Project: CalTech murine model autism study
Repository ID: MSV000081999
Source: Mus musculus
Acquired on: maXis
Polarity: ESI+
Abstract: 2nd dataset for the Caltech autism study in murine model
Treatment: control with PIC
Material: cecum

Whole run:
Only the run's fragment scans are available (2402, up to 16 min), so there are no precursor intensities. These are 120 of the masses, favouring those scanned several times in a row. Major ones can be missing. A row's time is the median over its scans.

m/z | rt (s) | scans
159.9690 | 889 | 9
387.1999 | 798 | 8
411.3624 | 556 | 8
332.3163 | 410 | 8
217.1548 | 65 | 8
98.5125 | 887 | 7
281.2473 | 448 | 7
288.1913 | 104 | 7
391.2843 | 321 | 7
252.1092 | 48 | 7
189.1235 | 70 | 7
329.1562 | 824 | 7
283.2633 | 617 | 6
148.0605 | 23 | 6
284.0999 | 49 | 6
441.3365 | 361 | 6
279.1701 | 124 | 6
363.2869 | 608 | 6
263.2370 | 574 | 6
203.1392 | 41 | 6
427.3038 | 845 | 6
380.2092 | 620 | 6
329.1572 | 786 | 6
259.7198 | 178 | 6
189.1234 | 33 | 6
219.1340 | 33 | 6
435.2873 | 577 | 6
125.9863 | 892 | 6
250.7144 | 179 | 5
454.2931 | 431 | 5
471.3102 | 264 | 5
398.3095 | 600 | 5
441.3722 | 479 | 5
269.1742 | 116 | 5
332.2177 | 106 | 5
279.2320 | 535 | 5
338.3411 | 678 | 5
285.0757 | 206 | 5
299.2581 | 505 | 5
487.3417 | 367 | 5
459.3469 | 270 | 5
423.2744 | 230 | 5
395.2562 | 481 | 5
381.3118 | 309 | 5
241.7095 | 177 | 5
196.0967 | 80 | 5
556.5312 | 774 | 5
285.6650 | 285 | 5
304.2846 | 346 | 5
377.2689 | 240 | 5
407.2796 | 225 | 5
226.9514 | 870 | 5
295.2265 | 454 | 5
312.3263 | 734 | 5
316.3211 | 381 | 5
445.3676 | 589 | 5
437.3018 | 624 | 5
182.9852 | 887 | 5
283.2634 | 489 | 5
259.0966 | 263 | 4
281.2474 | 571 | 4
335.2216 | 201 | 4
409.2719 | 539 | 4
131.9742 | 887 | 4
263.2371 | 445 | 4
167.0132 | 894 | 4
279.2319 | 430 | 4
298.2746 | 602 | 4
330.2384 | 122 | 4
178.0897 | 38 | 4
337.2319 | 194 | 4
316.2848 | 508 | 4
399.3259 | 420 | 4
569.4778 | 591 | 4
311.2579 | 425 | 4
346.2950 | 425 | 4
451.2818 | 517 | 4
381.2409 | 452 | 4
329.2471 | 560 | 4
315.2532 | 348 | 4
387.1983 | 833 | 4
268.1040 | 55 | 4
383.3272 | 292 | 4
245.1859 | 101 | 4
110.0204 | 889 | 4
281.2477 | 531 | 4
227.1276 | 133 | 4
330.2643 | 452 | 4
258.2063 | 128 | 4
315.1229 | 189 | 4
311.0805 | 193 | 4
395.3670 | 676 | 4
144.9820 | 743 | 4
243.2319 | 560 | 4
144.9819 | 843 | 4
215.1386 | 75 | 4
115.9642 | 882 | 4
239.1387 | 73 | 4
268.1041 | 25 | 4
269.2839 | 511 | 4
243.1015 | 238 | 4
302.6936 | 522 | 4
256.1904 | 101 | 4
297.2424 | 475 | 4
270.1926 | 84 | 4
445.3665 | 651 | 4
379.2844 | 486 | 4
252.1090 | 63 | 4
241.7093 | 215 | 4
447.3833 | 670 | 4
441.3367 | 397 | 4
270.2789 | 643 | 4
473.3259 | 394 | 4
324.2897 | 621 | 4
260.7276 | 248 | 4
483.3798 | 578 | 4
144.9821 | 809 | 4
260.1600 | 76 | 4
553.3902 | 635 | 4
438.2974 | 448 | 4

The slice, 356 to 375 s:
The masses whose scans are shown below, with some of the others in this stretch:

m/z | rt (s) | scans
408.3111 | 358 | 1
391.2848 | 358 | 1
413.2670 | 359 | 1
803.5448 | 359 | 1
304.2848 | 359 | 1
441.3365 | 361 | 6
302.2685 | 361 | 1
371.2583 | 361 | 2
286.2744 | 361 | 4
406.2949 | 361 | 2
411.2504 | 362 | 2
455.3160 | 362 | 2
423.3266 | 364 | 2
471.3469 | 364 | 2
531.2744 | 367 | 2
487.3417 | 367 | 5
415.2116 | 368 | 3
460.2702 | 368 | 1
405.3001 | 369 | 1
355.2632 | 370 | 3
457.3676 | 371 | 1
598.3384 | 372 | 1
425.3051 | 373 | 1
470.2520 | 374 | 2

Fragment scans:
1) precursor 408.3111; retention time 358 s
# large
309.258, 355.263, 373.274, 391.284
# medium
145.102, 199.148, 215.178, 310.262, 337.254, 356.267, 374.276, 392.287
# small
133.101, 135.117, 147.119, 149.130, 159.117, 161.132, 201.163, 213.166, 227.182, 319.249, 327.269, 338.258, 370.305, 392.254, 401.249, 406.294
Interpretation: [M+NH4]+ of C24H38O4; best candidate, uncertain: 12-Ketolithocholic acid, CC(CCC(=O)O)C1CCC2C3CCC4CC(O)CCC4(C)C3CC(=O)C12C. Confidence 0.56.
Assigned peaks:
  133.101: C10H13+
  135.117: C10H15+
  145.102: C11H13+
  159.117: C12H15+
  161.132: C12H17+
  199.148: C15H19+
  201.163: C15H21+
  215.178: C16H23+
  309.258: C23H33+
  327.269: C23H35O+
  337.254: C24H33O+
  355.263: C24H35O2+ (loss of 2 H2O + NH3)
  373.274: C24H37O3+ (loss of H2O + NH3)
  391.284: C24H39O4+ (loss of NH3)
Ranked candidates for C24H38O4 [M+NH4]+:
  56% 12-Ketolithocholic acid, CC(CCC(=O)O)C1CCC2C3CCC4CC(O)CCC4(C)C3CC(=O)C12C
  7% 7beta-Hydroxy-12-oxo-5beta-cholan-24-oic Acid, CC(CCC(=O)O)C1CCC2C3C(O)CC4CCCCC4(C)C3CC(=O)C12C
  6% 3a,7k-chenodeoxy-cholic-acid, CC(CCC(=O)O)C1CCC2C3C(=O)CC4CC(O)CCC4(C)C3CCC12C
  31% other

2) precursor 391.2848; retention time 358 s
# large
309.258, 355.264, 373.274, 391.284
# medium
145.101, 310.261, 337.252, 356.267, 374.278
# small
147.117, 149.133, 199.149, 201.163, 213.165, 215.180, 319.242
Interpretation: Appears at about the same time as scan 1, and the two masses fit one molecule, C24H38O4, as [M+NH4]+ there and [M+H]+ here. Neutral formula C24H38O4 ([M+H]+); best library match 12-Ketolithocholic acid, SMILES C(CC(C)C1CCC2C3CCC4CC(O)CCC4(C)C3CC(=O)C12C)C(=O)O.
Assigned peaks:
  145.101: C11H13+
  149.133: C11H17+
  199.149: C15H19+
  201.163: C15H21+
  213.165: C16H21+
  215.180: C16H23+
  309.258: C23H33+
  319.242: C24H31+
  337.252: C24H33O+ (loss of 3 H2O)
  355.264: C24H35O2+ (loss of 2 H2O)
  373.274: C24H37O3+ (loss of H2O)
  391.284: C24H39O4+ (precursor)

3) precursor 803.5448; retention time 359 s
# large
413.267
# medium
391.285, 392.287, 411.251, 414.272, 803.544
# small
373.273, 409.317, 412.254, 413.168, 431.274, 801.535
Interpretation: Comes out with scan 2, and the two masses fit one molecule, C24H38O4, as [M+H]+ there and [2M+Na]+ here. That would make the ion C48H76NaO8+.
Assigned peaks:
  391.285: C24H39O4+
  409.317: C21H45O7+
  803.544: C48H76NaO8+ (precursor)

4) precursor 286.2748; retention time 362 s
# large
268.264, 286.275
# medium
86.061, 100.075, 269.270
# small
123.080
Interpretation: Ion C17H36NO2+, likely [M+H]+ of C17H35NO2; structure open. A better scan would help confirm this. Confidence 0.75.
Assigned peaks:
  100.075: C5H10NO+
  123.080: C8H11O+
  268.264: C17H34NO+ (loss of H2O)
  286.275: C17H36NO2+ (precursor)

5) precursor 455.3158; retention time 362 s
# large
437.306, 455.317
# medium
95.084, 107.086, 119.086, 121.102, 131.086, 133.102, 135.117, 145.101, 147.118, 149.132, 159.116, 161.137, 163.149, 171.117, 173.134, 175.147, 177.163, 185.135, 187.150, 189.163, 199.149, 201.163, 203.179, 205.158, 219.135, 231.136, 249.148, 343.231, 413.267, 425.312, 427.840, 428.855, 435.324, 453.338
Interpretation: Ion formula C29H43O4+; adduct and structure open. Confidence 1.00.
Assigned peaks:
  107.086: C8H11+
  119.086: C9H11+
  121.102: C9H13+
  131.086: C10H11+
  133.102: C10H13+
  135.117: C10H15+
  145.101: C11H13+
  147.118: C11H15+
  149.132: C11H17+
  159.116: C12H15+
  163.149: C12H19+
  171.117: C13H15+
  177.163: C13H21+
  189.163: C14H21+
  199.149: C15H19+
  201.163: C15H21+
  203.179: C15H23+
  205.158: C14H21O+
  231.136: C15H19O2+
  249.148: C15H21O3+
  413.267: C26H37O4+ (loss of C3H6)
  437.306: C29H41O3+ (loss of H2O)
  455.317: C29H43O4+ (precursor)

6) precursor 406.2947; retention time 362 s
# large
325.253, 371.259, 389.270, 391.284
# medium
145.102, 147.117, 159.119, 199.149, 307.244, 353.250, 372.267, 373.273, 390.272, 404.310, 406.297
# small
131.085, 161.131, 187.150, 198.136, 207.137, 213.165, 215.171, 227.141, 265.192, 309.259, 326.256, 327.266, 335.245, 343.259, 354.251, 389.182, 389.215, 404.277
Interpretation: Ion formula C24H40NO4+; adduct and structure open. Confidence 1.00. Class: Steroids and steroid derivatives.
Assigned peaks:
  131.085: C10H11+
  145.102: C11H13+
  147.117: C11H15+
  187.150: C14H19+
  199.149: C15H19+
  207.137: C13H19O2+
  213.165: C16H21+
  307.244: C23H31+
  309.259: C23H33+
  325.253: C23H33O+
  327.266: C23H35O+ (loss of CH5NO3)
  353.250: C24H33O2+ (loss of 2 H2O + NH3)
  371.259: C24H35O3+ (loss of H2O + NH3)
  389.270: C24H37O4+ (loss of NH3)
  406.297: C24H40NO4+ (precursor)

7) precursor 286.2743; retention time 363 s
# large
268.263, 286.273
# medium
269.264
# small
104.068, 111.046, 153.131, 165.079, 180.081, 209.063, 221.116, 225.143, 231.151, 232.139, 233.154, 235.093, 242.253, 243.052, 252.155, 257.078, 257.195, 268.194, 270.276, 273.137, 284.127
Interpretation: Ion C17H36NO2+, likely [M+H]+ of C17H35NO2; structure open. Confidence 0.72.
Assigned peaks:
  268.263: C17H34NO+ (loss of H2O)
  286.273: C17H36NO2+ (precursor)

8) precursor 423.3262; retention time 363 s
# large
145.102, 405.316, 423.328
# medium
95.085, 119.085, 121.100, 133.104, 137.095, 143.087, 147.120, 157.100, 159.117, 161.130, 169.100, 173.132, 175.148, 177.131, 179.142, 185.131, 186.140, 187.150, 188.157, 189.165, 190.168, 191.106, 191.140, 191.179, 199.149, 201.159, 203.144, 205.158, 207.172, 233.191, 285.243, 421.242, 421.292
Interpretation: Ion formula C29H43O2+; adduct and structure open. Confidence 0.95.
Assigned peaks:
  95.085: C7H11+
  119.085: C9H11+
  121.100: C9H13+
  137.095: C9H13O+
  143.087: C11H11+
  145.102: C11H13+
  157.100: C12H13+
  159.117: C12H15+
  173.132: C13H17+
  175.148: C13H19+
  179.142: C12H19O+
  185.131: C14H17+
  191.106: C12H15O2+
  191.179: C14H23+
  199.149: C15H19+
  203.144: C14H19O+
  205.158: C14H21O+
  233.191: C16H25O+
  405.316: C29H41O+ (loss of H2O)
  423.328: C29H43O2+ (precursor)

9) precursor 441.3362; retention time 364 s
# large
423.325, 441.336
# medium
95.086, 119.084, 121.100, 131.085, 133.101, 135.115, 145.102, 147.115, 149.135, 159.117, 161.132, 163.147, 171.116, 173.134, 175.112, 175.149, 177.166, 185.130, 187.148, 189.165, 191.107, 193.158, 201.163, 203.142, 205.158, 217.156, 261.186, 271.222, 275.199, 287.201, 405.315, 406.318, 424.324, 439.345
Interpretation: Ion formula C29H45O3+; adduct and structure open. Confidence 1.00.
Assigned peaks:
  95.086: C7H11+
  121.100: C9H13+
  131.085: C10H11+
  133.101: C10H13+
  145.102: C11H13+
  159.117: C12H15+
  161.132: C12H17+
  171.116: C13H15+
  175.112: C12H15O+
  175.149: C13H19+
  187.148: C14H19+
  191.107: C12H15O2+
  193.158: C13H21O+
  201.163: C15H21+
  203.142: C14H19O+
  205.158: C14H21O+
  261.186: C17H25O2+
  275.199: C18H27O2+
  287.201: C19H27O2+
  405.315: C29H41O+ (loss of 2 H2O)
  423.325: C29H43O2+ (loss of H2O)
  441.336: C29H45O3+ (precursor)

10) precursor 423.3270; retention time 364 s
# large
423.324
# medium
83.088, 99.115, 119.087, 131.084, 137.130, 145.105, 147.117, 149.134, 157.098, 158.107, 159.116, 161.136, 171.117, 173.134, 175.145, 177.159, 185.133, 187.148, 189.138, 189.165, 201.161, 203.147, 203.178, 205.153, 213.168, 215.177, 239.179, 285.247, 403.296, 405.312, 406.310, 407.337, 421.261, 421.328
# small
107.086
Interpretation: Ion formula C29H43O2+; adduct and structure open.

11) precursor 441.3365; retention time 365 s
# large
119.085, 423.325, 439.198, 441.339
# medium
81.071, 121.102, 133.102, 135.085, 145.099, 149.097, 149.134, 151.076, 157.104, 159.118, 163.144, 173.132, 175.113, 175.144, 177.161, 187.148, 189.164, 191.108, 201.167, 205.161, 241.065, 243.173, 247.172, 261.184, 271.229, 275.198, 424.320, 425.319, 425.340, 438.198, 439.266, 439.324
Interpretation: Ion formula probably C29H45O3+.

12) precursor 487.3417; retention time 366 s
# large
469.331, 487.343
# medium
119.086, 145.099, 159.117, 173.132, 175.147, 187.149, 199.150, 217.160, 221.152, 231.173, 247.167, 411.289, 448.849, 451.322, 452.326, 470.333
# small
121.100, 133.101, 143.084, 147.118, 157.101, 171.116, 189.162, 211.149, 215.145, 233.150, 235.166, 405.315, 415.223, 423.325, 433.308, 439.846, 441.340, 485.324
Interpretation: Ion C30H47O5+, likely [M+H]+ of C30H46O5; structure open. Confidence 0.84.
Assigned peaks:
  119.086: C9H11+
  121.100: C9H13+
  133.101: C10H13+
  143.084: C11H11+
  157.101: C12H13+
  159.117: C12H15+
  171.116: C13H15+
  173.132: C13H17+
  175.147: C13H19+
  187.149: C14H19+
  211.149: C16H19+
  215.145: C15H19O+
  217.160: C15H21O+
  231.173: C16H23O+
  405.315: C29H41O+
  411.289: C27H39O3+ (loss of C3H8O2)
  423.325: C29H43O2+ (loss of CH2O2 + H2O)
  433.308: C30H41O2+ (loss of 3 H2O)
  451.322: C30H43O3+ (loss of 2 H2O)
  469.331: C30H45O4+ (loss of H2O)
  487.343: C30H47O5+ (precursor)
Ranked candidates for C30H46O5 [M+H]+:
  7% CC1=C2C3=CCC4C5(C)CCC(O)C(C)(C=O)C5CCC4(C)C3(C)CC(O)C2(CO)C(O)CC1C
  6% actinidic acid, C=C1CCC2(C(=O)O)CCC3(C)C(=CCC4C5(C)CC(O)C(O)C(C)(CO)C5CCC43C)C2C1C
  87% other

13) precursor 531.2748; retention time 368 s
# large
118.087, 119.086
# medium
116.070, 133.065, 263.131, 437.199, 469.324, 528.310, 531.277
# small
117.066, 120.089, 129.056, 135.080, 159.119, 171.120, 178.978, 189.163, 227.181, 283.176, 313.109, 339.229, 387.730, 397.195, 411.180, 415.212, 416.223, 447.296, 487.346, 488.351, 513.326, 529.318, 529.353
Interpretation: By mass alone: 119.086 C9H11+, 118.087 C5H12NO2+, 116.070 C5H10NO2+. Formula: undetermined. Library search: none.

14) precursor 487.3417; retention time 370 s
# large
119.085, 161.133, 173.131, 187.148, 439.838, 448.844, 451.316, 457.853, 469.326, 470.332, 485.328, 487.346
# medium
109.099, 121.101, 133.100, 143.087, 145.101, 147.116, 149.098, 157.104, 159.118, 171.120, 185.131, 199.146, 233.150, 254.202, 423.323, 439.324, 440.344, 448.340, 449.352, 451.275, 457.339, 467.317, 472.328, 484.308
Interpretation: Ion formula C30H47O5+; adduct and structure open.

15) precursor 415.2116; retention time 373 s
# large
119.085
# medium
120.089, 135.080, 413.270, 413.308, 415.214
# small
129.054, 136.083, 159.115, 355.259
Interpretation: Ion C24H31O6+, likely [M+H]+ of C24H30O6; structure open. Confidence 0.82.
Assigned peaks:
  119.085: C9H11+
  129.054: C6H9O3+
  135.080: C9H11O+
  415.214: C24H31O6+ (precursor)

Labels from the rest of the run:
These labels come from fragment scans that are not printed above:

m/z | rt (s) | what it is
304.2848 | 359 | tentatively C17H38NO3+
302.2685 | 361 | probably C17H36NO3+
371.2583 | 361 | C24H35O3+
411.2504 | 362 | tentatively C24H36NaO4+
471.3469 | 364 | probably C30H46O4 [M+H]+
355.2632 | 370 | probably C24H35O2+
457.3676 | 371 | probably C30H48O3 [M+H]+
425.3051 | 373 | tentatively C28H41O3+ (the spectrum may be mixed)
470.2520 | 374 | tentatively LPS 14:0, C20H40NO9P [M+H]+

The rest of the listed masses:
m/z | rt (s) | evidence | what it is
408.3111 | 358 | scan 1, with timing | probably [M+NH4]+ of the molecule that gives 391.2848 (putatively 12-Ketolithocholic acid)
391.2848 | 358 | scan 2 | putatively 12-Ketolithocholic acid, C24H38O4 [M+H]+
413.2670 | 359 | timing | probably [M+Na]+ of the molecule that gives 391.2848 (putatively 12-Ketolithocholic acid)
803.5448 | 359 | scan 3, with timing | probably [2M+Na]+ of the molecule that gives 391.2848 (putatively 12-Ketolithocholic acid)
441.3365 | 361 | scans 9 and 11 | C29H45O3+
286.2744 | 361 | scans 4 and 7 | probably C17H35NO2 [M+H]+
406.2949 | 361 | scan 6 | C24H40NO4+
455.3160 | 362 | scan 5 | C29H43O4+
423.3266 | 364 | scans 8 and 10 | C29H43O2+
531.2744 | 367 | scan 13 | unlabelled
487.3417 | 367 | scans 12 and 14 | probably C30H46O5 [M+H]+
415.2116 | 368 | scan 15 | probably C24H30O6 [M+H]+
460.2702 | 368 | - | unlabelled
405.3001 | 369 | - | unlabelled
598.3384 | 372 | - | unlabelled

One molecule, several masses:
- At 358 s, 4 masses probably come from one molecule, putatively 12-Ketolithocholic acid (C24H38O4): 391.2848 [M+H]+, 413.2670 [M+Na]+, 408.3111 [M+NH4]+ and 803.5448 [2M+Na]+.